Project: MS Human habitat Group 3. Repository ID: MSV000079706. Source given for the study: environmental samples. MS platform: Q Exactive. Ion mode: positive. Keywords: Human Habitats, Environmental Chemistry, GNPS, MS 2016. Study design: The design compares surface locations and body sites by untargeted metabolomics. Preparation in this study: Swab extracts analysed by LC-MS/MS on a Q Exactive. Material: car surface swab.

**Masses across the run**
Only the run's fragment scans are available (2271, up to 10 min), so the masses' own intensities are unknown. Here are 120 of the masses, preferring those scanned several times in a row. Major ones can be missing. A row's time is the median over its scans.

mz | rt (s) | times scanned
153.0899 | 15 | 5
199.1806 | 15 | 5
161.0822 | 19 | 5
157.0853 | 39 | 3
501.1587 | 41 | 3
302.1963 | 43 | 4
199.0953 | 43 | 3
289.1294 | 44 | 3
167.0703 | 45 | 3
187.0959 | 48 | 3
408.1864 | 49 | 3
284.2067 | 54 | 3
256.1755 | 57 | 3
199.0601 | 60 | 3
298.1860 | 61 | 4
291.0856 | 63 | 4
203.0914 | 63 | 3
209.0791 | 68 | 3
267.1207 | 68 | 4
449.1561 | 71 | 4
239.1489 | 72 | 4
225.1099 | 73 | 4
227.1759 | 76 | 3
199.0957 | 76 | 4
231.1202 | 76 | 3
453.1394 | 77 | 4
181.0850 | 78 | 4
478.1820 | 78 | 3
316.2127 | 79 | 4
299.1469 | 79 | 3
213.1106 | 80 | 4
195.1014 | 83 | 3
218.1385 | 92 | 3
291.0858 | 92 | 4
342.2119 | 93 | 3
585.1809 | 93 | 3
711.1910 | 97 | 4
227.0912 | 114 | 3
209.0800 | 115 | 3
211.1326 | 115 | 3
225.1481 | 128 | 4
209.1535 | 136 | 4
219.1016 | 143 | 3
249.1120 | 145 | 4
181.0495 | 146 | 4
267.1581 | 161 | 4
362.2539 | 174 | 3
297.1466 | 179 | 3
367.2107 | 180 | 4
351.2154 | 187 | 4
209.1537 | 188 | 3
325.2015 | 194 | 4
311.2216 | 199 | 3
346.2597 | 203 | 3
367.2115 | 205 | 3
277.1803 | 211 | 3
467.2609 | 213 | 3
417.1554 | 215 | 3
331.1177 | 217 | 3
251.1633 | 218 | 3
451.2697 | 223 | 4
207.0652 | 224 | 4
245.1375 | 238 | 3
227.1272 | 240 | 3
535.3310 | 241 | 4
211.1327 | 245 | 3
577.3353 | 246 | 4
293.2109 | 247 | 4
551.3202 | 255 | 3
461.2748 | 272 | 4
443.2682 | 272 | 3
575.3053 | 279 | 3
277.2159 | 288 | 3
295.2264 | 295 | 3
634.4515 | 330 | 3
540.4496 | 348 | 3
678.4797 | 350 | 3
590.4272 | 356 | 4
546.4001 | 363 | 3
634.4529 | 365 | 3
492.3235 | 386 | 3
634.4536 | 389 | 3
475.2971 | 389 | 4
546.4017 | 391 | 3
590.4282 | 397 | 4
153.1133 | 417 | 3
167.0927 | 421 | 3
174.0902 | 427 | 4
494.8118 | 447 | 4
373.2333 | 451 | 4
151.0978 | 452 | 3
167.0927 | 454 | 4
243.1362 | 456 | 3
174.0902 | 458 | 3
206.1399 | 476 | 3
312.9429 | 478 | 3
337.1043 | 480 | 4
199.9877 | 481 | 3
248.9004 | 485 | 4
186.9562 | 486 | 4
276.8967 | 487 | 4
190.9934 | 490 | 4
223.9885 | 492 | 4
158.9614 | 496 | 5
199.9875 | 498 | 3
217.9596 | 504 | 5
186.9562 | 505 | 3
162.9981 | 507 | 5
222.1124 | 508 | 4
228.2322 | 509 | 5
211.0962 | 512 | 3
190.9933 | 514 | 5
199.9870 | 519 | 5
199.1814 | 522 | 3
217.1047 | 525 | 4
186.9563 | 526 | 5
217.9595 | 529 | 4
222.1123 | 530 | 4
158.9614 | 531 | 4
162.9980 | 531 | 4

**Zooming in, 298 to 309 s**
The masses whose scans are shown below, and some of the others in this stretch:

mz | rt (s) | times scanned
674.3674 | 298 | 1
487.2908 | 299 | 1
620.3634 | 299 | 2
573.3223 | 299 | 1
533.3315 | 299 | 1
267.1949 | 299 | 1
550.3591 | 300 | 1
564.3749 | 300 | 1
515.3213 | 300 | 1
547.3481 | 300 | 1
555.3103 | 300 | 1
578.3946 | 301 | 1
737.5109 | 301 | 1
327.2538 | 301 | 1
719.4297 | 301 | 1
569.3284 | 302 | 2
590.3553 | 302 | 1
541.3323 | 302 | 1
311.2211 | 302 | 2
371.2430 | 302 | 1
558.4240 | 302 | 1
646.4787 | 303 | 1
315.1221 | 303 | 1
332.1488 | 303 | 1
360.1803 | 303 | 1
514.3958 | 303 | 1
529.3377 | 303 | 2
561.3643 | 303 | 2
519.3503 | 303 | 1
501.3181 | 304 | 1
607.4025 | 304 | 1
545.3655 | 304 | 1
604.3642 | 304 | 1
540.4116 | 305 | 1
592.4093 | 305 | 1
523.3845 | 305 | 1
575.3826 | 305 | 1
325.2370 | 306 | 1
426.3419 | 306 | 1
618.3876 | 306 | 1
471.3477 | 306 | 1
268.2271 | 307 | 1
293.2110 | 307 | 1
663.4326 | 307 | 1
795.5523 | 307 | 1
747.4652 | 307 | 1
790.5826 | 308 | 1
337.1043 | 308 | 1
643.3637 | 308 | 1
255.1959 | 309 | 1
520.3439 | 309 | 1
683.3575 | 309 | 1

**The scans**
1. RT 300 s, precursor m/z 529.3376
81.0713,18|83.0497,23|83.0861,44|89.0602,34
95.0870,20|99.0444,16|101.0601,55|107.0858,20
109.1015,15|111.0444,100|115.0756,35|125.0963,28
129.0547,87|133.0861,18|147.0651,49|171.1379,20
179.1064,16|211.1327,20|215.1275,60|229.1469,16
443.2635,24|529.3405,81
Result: Formula candidates: C28H49O9+ 0.70. If right, neutral C28H48O9, [M+H]+. Assuming C28H49O9+: fragments: 443.2635 C23H39O8+, 215.1275 C11H19O4+, 211.1327 C12H19O3+, 179.1064 C11H15O2+, 171.1379 C10H19O2+, 147.0651 C6H11O4+, 129.0547 C6H9O3+, 115.0756 C6H11O2+, 111.0444 C6H7O2+, 109.1015 C8H13+, 107.0858 C8H11+, 101.0601 C5H9O2+, 99.0444 C5H7O2+, 89.0602 C4H9O2+, 83.0861 C6H11+, 83.0497 C5H7O+.

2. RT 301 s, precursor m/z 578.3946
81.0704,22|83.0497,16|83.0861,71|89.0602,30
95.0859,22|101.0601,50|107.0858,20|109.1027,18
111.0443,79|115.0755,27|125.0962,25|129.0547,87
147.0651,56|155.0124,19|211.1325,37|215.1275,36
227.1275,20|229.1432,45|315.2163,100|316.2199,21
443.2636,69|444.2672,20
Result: By mass alone: 129.0547 C6H9O3+, 115.0755 C6H11O2+, 111.0443 C6H7O2+, 107.0858 C8H11+, 101.0601 C5H9O2+, 95.0859 C7H11+, 89.0602 C4H9O2+, 83.0861 C6H11+, 83.0497 C5H7O+, 81.0704 C6H9+.

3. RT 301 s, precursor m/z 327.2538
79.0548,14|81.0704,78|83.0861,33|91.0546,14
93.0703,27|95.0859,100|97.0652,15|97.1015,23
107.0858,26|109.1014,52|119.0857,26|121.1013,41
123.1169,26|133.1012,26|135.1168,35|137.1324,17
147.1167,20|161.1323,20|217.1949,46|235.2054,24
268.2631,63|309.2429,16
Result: The ion is C19H35O4+.
Assigned peaks: 79.0548 C6H7+; 81.0704 C6H9+; 83.0861 C6H11+; 91.0546 C7H7+; 93.0703 C7H9+; 95.0859 C7H11+; 97.0652 C6H9O+; 97.1015 C7H13+; 107.0858 C8H11+; 109.1014 C8H13+; 119.0857 C9H11+; 121.1013 C9H13+; 123.1169 C9H15+; 135.1168 C10H15+; 137.1324 C10H17+; 147.1167 C11H15+; 161.1323 C12H17+; 217.1949 C16H25+; 235.2054 C16H27O+; 309.2429 C19H33O3+

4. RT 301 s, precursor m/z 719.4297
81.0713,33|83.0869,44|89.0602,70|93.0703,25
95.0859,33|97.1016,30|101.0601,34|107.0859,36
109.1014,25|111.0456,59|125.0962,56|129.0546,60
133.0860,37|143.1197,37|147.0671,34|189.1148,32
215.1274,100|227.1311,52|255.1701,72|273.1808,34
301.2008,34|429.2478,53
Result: By mass alone: 147.0671 C7H7N4+, 129.0546 C6H9O3+, 109.1014 C8H13+, 107.0859 C8H11+, 101.0601 C5H9O2+, 97.1016 C7H13+, 95.0859 C7H11+, 93.0703 C7H9+, 89.0602 C4H9O2+.

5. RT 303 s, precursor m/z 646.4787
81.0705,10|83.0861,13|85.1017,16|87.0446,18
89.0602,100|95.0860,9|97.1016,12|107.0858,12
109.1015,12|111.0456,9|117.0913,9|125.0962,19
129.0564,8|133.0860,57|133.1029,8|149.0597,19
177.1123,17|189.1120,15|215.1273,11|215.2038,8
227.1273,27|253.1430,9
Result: By mass alone: 117.0913 C6H13O2+, 109.1015 C8H13+, 107.0858 C8H11+, 97.1016 C7H13+, 95.0860 C7H11+, 89.0602 C4H9O2+, 87.0446 C4H7O2+, 85.1017 C6H13+, 83.0861 C6H11+, 81.0705 C6H9+.

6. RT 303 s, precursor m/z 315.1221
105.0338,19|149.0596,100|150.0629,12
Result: [M+H]+ of C18H18O5; best candidate, uncertain: Diethylene glycol dibenzoate, O=C(OCCOCCOC(=O)c1ccccc1)c1ccccc1.
Ranked candidates for C18H18O5 [M+H]+: Diethylene glycol dibenzoate, O=C(OCCOCCOC(=O)c1ccccc1)c1ccccc1, p=0.54; something else, p=0.46
Assigned peaks: 105.0338 C7H5O+; 149.0596 C9H9O2+

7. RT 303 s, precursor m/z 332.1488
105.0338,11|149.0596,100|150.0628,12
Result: Elutes with scan 6, and the two masses fit one molecule, C18H18O5, as [M+H]+ there and [M+NH4]+ here. [M+NH4]+ of C18H18O5: Diethylene glycol dibenzoate, O=C(OCCOCCOC(=O)c1ccccc1)c1ccccc1. Class: Benzene and substituted derivatives.
Ranked candidates for C18H18O5 [M+NH4]+: Diethylene glycol dibenzoate, O=C(OCCOCCOC(=O)c1ccccc1)c1ccccc1, p=0.97; something else, p=0.03
Assigned peaks: 105.0338 C7H5O+ benzoyl; 149.0596 C9H9O2+ (*CCOC(=O)c1ccccc1)

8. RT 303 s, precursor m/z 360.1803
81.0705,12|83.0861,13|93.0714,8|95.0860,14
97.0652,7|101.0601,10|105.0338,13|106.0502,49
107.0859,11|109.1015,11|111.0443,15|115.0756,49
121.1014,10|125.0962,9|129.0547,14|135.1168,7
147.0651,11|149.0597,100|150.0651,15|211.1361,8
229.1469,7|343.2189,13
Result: The ion is C20H26NO5+.
Assigned peaks: 81.0705 C6H9+; 83.0861 C6H11+; 95.0860 C7H11+; 97.0652 C6H9O+; 101.0601 C5H9O2+; 105.0338 C7H5O+; 107.0859 C8H11+; 109.1015 C8H13+; 111.0443 C6H7O2+; 115.0756 C6H11O2+; 121.1014 C9H13+; 129.0547 C6H9O3+; 135.1168 C10H15+; 147.0651 C6H11O4+; 149.0597 C9H9O2+

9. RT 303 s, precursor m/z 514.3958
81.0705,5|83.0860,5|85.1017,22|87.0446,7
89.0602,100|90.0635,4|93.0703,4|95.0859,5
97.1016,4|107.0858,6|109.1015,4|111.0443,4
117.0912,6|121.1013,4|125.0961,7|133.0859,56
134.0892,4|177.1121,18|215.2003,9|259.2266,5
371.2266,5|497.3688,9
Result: [M+NH4]+ of C25H52O9; best candidate, uncertain: CCCCCCCCCOCCOCCOCCOCCOCCOCCOCCOCCO. Class: Organooxygen compounds.
Ranked candidates for C25H52O9 [M+NH4]+: CCCCCCCCCOCCOCCOCCOCCOCCOCCOCCOCCO, p=0.61; something else, p=0.39
Assigned peaks: 81.0705 C6H9+; 83.0860 C6H11+; 85.1017 C6H13+; 87.0446 C4H7O2+; 89.0602 C4H9O2+; 93.0703 C7H9+; 95.0859 C7H11+; 107.0858 C8H11+; 111.0443 C6H7O2+; 117.0912 C6H13O2+; 177.1121 C8H17O4+; 215.2003 C13H27O2+; 259.2266 C15H31O3+; 497.3688 C25H53O9+

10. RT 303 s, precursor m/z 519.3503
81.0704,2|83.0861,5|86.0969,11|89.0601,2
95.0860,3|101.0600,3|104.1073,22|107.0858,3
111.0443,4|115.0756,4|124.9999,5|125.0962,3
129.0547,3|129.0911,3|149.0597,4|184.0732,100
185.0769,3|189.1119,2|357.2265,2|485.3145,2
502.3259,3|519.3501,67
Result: Elutes with scan 9, and together they fit one molecule, C25H52O9, as [M+NH4]+ there and [M+Na]+ here. Without that clue: By mass alone: 104.1073 C5H14NO+, 86.0969 C5H12N+, 83.0861 C6H11+.

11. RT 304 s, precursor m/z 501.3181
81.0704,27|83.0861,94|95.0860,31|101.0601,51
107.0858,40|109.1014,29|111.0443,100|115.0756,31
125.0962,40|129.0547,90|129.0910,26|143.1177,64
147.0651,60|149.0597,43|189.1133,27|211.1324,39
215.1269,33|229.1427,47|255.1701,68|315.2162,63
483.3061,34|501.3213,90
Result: By mass alone: 143.1177 C7H15N2O+, 129.0910 C7H13O2+, 129.0547 C6H9O3+, 115.0756 C6H11O2+, 111.0443 C6H7O2+, 109.1014 C8H13+, 107.0858 C8H11+, 101.0601 C5H9O2+, 95.0860 C7H11+, 83.0861 C6H11+, 81.0704 C6H9+.

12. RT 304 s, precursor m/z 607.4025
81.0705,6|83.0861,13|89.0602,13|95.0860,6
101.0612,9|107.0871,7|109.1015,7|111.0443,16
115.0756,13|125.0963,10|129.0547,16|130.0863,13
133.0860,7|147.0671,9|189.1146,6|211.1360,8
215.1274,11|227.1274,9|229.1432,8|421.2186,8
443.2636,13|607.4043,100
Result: Likely formula C29H60O11 ([M+Na]+, ion C29H60NaO11+). Class: Organooxygen compounds. Another ion of the same compound would help confirm this.
Assigned peaks: 81.0705 C6H9+; 83.0861 C6H11+; 89.0602 C4H9O2+; 95.0860 C7H11+; 109.1015 C8H13+; 111.0443 C6H7O2+; 115.0756 C6H11O2+; 129.0547 C6H9O3+; 215.1274 C11H19O4+; 227.1274 C12H19O4+; 229.1432 C12H21O4+; 607.4043 C29H60NaO11+ precursor

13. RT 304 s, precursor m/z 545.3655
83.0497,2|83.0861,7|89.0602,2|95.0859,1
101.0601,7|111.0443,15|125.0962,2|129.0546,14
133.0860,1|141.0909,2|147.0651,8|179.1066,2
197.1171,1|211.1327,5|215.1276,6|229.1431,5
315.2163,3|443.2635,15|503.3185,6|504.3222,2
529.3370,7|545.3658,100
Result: Likely formula C27H54O9 ([M+Na]+, ion C27H54NaO9+). Another ion of the same compound would help confirm this.
Assigned peaks: 83.0497 C5H7O+; 83.0861 C6H11+; 89.0602 C4H9O2+; 95.0859 C7H11+; 101.0601 C5H9O2+; 111.0443 C6H7O2+; 129.0546 C6H9O3+; 141.0909 C8H13O2+; 147.0651 C6H11O4+; 179.1066 C11H15O2+; 197.1171 C11H17O3+; 211.1327 C12H19O3+; 215.1276 C11H19O4+; 229.1431 C12H21O4+; 315.2163 C17H31O5+; 443.2635 C21H40NaO8+; 503.3185 C24H48NaO9+; 529.3370 C26H50NaO9+; 545.3658 C27H54NaO9+ precursor

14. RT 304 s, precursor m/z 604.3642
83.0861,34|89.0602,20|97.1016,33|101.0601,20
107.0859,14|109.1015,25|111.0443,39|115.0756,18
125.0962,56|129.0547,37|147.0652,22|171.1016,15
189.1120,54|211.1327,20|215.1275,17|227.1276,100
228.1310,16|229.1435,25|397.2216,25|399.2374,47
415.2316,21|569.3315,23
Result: By mass alone: 171.1016 C9H15O3+, 129.0547 C6H9O3+, 115.0756 C6H11O2+, 111.0443 C6H7O2+, 109.1015 C8H13+, 107.0859 C8H11+, 101.0601 C5H9O2+, 97.1016 C7H13+, 89.0602 C4H9O2+, 83.0861 C6H11+.

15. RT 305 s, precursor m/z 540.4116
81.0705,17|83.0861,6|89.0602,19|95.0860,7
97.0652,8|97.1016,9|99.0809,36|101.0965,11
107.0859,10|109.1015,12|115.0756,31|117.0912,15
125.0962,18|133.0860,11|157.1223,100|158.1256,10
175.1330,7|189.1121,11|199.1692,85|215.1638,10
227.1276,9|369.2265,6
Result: Elutes with scan 13, and together they fit one molecule, C27H54O9, as [M+Na]+ there and [M+NH4]+ here. From this scan alone: Formula candidates: C27H58NO9+ 0.10. By mass alone: 157.1223 C9H17O2+, 117.0912 C6H13O2+, 115.0756 C6H11O2+, 109.1015 C8H13+, 107.0859 C8H11+, 101.0965 C6H13O+, 99.0809 C6H11O+, 97.1016 C7H13+, 97.0652 C6H9O+, 95.0860 C7H11+, 89.0602 C4H9O2+, 83.0861 C6H11+, 81.0705 C6H9+.

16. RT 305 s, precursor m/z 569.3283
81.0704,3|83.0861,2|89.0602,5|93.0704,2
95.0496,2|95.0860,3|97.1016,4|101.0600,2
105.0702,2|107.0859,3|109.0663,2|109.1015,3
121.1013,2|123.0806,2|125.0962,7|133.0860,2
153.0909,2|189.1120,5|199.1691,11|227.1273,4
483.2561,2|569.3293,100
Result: By mass alone: 121.1013 C9H13+, 109.1015 C8H13+, 107.0859 C8H11+, 105.0702 C8H9+, 101.0600 C5H9O2+, 97.1016 C7H13+, 95.0860 C7H11+, 95.0496 C6H7O+, 93.0704 C7H9+, 89.0602 C4H9O2+, 83.0861 C6H11+, 81.0704 C6H9+.

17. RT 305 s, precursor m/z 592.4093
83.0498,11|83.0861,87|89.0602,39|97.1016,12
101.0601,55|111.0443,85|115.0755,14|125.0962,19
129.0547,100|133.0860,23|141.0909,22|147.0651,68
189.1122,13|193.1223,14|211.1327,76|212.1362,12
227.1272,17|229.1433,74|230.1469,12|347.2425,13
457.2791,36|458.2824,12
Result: By mass alone: 141.0909 C8H13O2+, 129.0547 C6H9O3+, 115.0755 C6H11O2+, 111.0443 C6H7O2+, 101.0601 C5H9O2+, 97.1016 C7H13+, 89.0602 C4H9O2+, 83.0861 C6H11+, 83.0498 C5H7O+.

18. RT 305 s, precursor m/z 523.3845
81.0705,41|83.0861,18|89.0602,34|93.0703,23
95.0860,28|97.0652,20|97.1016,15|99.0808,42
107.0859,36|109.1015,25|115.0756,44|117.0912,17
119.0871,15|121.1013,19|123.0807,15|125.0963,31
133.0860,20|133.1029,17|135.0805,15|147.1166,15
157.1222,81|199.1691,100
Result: Appears at about the same time as scan 13, and the two masses fit one molecule, C27H54O9, as [M+Na]+ there and [M+H]+ here. Going by this scan only: Formula candidates: C27H55O9+ 0.73. If right, neutral C27H54O9, [M+H]+. Assuming C27H55O9+: assigned ions: 199.1691 C12H23O2+, 157.1222 C9H17O2+, 147.1166 C11H15+, 121.1013 C9H13+, 117.0912 C6H13O2+, 115.0756 C6H11O2+, 109.1015 C8H13+, 107.0859 C8H11+, 99.0808 C6H11O+, 97.1016 C7H13+, 97.0652 C6H9O+, 95.0860 C7H11+, 93.0703 C7H9+, 89.0602 C4H9O2+, 83.0861 C6H11+, 81.0705 C6H9+.

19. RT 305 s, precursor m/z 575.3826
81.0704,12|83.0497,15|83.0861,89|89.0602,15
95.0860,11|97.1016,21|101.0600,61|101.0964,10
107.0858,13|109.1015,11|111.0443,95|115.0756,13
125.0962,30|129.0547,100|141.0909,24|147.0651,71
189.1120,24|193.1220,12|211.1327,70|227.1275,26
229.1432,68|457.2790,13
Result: By mass alone: 141.0909 C8H13O2+, 129.0547 C6H9O3+, 115.0756 C6H11O2+, 111.0443 C6H7O2+, 109.1015 C8H13+, 107.0858 C8H11+, 101.0964 C6H13O+, 101.0600 C5H9O2+, 97.1016 C7H13+, 95.0860 C7H11+, 89.0602 C4H9O2+, 83.0861 C6H11+, 83.0497 C5H7O+, 81.0704 C6H9+.

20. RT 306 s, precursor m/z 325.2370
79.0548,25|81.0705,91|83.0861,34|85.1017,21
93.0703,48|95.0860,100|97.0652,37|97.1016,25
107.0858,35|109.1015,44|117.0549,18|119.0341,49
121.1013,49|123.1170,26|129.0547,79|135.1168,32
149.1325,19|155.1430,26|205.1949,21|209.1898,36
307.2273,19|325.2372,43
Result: Tentatively the lipid MG 16:3 (C19H32O4, [M+H]+).
Assigned peaks: 79.0548 C6H7+; 81.0705 C6H9+; 83.0861 C6H11+; 85.1017 C6H13+; 93.0703 C7H9+; 95.0860 C7H11+; 97.0652 C6H9O+; 97.1016 C7H13+; 107.0858 C8H11+; 109.1015 C8H13+; 117.0549 C5H9O3+; 119.0341 C4H7O4+; 121.1013 C9H13+; 123.1170 C9H15+; 129.0547 C6H9O3+; 135.1168 C10H15+; 149.1325 C11H17+; 155.1430 C10H19O+; 205.1949 C15H25+; 209.1898 C14H25O+; 307.2273 C19H31O3+; 325.2372 C19H33O4+ precursor

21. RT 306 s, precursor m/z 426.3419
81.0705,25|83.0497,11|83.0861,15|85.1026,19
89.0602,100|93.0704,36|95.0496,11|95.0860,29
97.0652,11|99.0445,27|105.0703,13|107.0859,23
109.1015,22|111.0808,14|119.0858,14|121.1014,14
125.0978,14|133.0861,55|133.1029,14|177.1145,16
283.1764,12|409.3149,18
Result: Likely formula C21H44O7 ([M+NH4]+, ion C21H48NO7+). Class: Organooxygen compounds.
Ranked candidates for C21H44O7 [M+NH4]+: CCCCCCCCCOCCOCCOCCOCCOCCOCCO, p=0.49; something else, p=0.51
Assigned peaks: 81.0705 C6H9+; 83.0497 C5H7O+; 83.0861 C6H11+; 89.0602 C4H9O2+; 93.0704 C7H9+; 95.0496 C6H7O+; 95.0860 C7H11+; 97.0652 C6H9O+; 99.0445 C5H7O2+; 105.0703 C8H9+; 107.0859 C8H11+; 109.1015 C8H13+; 111.0808 C7H11O+; 119.0858 C9H11+; 121.1014 C9H13+; 177.1145 C11H15NO+•; 283.1764 C12H27O7+

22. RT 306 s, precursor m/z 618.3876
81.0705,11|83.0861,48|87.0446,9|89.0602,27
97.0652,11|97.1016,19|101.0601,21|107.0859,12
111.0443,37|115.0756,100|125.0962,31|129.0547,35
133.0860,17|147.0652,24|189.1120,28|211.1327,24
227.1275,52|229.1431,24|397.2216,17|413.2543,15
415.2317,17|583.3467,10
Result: Likely formula C31H52O11 ([M+NH4]+, ion C31H56NO11+).
Assigned peaks: 81.0705 C6H9+; 83.0861 C6H11+; 87.0446 C4H7O2+; 89.0602 C4H9O2+; 97.0652 C6H9O+; 97.1016 C7H13+; 101.0601 C5H9O2+; 107.0859 C8H11+; 111.0443 C6H7O2+; 115.0756 C6H11O2+; 129.0547 C6H9O3+; 147.0652 C6H11O4+; 189.1120 C9H17O4+; 211.1327 C12H19O3+; 227.1275 C12H19O4+; 229.1431 C12H21O4+; 397.2216 C21H33O7+; 413.2543 C22H37O7+

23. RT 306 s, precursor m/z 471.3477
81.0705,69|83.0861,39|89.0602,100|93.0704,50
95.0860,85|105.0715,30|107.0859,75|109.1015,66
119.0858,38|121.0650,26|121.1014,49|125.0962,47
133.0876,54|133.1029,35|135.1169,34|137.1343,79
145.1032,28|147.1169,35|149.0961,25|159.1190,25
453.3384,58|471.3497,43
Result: The ion is C30H47O4+. Class: Prenol lipids.
Assigned peaks: 81.0705 C6H9+; 83.0861 C6H11+; 93.0704 C7H9+; 95.0860 C7H11+; 107.0859 C8H11+; 109.1015 C8H13+; 119.0858 C9H11+; 121.0650 C8H9O+; 121.1014 C9H13+; 135.1169 C10H15+; 147.1169 C11H15+; 149.0961 C10H13O+; 453.3384 C30H45O3+; 471.3497 C30H47O4+ precursor

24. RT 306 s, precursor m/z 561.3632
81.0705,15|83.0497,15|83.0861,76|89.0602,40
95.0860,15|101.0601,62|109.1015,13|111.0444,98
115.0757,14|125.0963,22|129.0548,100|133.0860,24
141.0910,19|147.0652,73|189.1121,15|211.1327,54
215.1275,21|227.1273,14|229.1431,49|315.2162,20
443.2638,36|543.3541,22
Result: Ion C29H53O10+; neutral C29H52O10, RDBE 4; structure open.
Assigned peaks: 81.0705 C6H9+; 83.0497 C5H7O+; 83.0861 C6H11+; 89.0602 C4H9O2+; 95.0860 C7H11+; 101.0601 C5H9O2+; 109.1015 C8H13+; 111.0444 C6H7O2+; 115.0757 C6H11O2+; 129.0548 C6H9O3+; 141.0910 C8H13O2+; 147.0652 C6H11O4+; 189.1121 C9H17O4+; 211.1327 C12H19O3+; 215.1275 C11H19O4+; 227.1273 C12H19O4+; 229.1431 C12H21O4+; 315.2162 C17H31O5+; 443.2638 C23H39O8+; 543.3541 C29H51O9+

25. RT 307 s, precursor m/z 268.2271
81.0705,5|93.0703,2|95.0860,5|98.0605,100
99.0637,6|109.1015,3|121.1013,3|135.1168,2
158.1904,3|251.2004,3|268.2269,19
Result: The ion is C16H30NO2+.
Assigned peaks: 81.0705 C6H9+; 95.0860 C7H11+; 98.0605 C5H8NO+; 268.2269 C16H30NO2+ precursor

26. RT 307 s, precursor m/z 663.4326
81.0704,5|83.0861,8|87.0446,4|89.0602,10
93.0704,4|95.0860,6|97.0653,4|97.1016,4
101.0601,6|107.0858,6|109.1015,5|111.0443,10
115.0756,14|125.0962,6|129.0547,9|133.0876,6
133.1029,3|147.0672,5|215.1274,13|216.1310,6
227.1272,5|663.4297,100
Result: Formula candidates: C35H59N4O8+ 0.11. By mass alone: 147.0672 C7H7N4+, 129.0547 C6H9O3+, 115.0756 C6H11O2+, 111.0443 C6H7O2+, 109.1015 C8H13+, 107.0858 C8H11+, 101.0601 C5H9O2+, 97.1016 C7H13+, 97.0653 C6H9O+, 95.0860 C7H11+, 93.0704 C7H9+, 89.0602 C4H9O2+, 87.0446 C4H7O2+, 83.0861 C6H11+, 81.0704 C6H9+.

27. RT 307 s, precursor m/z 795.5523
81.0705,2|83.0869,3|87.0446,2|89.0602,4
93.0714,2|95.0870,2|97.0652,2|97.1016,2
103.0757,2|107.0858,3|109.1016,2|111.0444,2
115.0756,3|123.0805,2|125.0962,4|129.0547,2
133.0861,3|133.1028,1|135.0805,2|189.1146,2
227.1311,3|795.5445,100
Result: By mass alone: 129.0547 C6H9O3+, 115.0756 C6H11O2+, 111.0444 C6H7O2+, 109.1016 C8H13+, 107.0858 C8H11+, 103.0757 C5H11O2+, 97.1016 C7H13+, 97.0652 C6H9O+, 89.0602 C4H9O2+, 87.0446 C4H7O2+, 81.0705 C6H9+.

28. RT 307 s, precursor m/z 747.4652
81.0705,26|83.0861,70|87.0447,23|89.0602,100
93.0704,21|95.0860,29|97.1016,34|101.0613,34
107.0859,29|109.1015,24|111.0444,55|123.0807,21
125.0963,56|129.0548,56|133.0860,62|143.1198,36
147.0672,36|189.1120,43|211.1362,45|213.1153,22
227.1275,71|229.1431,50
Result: By mass alone: 147.0672 C7H7N4+, 129.0548 C6H9O3+, 111.0444 C6H7O2+, 109.1015 C8H13+, 107.0859 C8H11+, 97.1016 C7H13+, 95.0860 C7H11+, 93.0704 C7H9+, 89.0602 C4H9O2+, 87.0447 C4H7O2+, 83.0861 C6H11+, 81.0705 C6H9+.

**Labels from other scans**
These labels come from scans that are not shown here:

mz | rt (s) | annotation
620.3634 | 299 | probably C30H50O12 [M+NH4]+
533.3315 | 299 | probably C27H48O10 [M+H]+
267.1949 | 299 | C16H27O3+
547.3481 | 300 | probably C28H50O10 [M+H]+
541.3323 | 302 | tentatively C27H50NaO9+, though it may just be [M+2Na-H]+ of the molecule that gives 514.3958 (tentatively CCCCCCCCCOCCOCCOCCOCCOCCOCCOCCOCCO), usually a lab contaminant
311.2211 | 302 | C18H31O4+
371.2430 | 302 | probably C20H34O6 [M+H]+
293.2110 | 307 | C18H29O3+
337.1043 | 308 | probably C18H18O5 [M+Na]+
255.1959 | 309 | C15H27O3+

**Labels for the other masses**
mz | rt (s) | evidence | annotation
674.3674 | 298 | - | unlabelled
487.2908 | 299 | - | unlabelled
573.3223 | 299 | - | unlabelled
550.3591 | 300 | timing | probably [M+NH4]+ of the molecule that gives 533.3315 (C27H48O10)
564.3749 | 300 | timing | probably [M+NH4]+ of the molecule that gives 547.3481 (C28H50O10)
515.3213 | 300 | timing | probably [M+H-H2O]+ of the molecule that gives 533.3315 (C27H48O10)
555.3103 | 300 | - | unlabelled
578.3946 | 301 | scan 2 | unlabelled
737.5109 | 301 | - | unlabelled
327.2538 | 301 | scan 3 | C19H35O4+
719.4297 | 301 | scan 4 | unlabelled
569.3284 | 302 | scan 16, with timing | probably [M+Na]+ of the molecule that gives 547.3481 (C28H50O10)
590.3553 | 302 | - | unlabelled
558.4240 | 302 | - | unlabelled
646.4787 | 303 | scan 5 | unlabelled
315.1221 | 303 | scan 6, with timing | probably [M+H]+ of the molecule that gives 332.1488 (Diethylene glycol dibenzoate), usually a lab contaminant
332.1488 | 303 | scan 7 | Diethylene glycol dibenzoate, C18H18O5 [M+NH4]+, usually a lab contaminant
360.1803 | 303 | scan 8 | C20H26NO5+
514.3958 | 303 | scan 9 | tentatively CCCCCCCCCOCCOCCOCCOCCOCCOCCOCCOCCO, C25H52O9 [M+NH4]+, usually a lab contaminant
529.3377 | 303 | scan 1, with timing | probably [M+H-H2O]+ of the molecule that gives 547.3481 (C28H50O10)
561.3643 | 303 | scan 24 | C29H53O10+
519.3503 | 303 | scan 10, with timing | probably [M+Na]+ of the molecule that gives 514.3958 (tentatively CCCCCCCCCOCCOCCOCCOCCOCCOCCOCCOCCO), usually a lab contaminant
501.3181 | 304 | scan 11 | unlabelled
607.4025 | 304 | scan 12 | probably C29H60O11 [M+Na]+
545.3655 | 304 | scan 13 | probably C27H54O9 [M+Na]+
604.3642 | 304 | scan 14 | unlabelled
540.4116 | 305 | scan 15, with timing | probably [M+NH4]+ of the molecule that gives 545.3655 (C27H54O9)
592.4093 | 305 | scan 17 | unlabelled
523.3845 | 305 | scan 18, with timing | probably [M+H]+ of the molecule that gives 545.3655 (C27H54O9)
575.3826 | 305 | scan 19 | unlabelled
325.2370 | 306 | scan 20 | tentatively MG 16:3, C19H32O4 [M+H]+
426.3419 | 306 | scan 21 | probably C21H44O7 [M+NH4]+
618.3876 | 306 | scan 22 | probably C31H52O11 [M+NH4]+
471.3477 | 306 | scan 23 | C30H47O4+
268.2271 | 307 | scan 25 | C16H30NO2+
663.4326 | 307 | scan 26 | unlabelled
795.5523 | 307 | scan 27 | unlabelled
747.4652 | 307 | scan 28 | unlabelled
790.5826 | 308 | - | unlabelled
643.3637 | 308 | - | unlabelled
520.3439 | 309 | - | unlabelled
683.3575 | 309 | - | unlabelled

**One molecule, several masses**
- At 299 s, 3 masses probably come from one molecule, C27H48O10: 533.3315 [M+H]+, 550.3591 [M+NH4]+ and 515.3213 [M+H-H2O]+.
- At 300 s, 4 masses probably come from one molecule, C28H50O10: 547.3481 [M+H]+, 569.3284 [M+Na]+, 564.3749 [M+NH4]+ and 529.3377 [M+H-H2O]+.
- At 303 s, 2 masses probably come from one molecule, Diethylene glycol dibenzoate (C18H18O5), usually a lab contaminant: 332.1488 [M+NH4]+ and 315.1221 [M+H]+.
- At 303 s, 2 masses probably come from one molecule, tentatively CCCCCCCCCOCCOCCOCCOCCOCCOCCOCCOCCO (C25H52O9), usually a lab contaminant: 514.3958 [M+NH4]+ and 519.3503 [M+Na]+.
- At 304 s, 3 masses probably come from one molecule, C27H54O9: 545.3655 [M+Na]+, 523.3845 [M+H]+ and 540.4116 [M+NH4]+.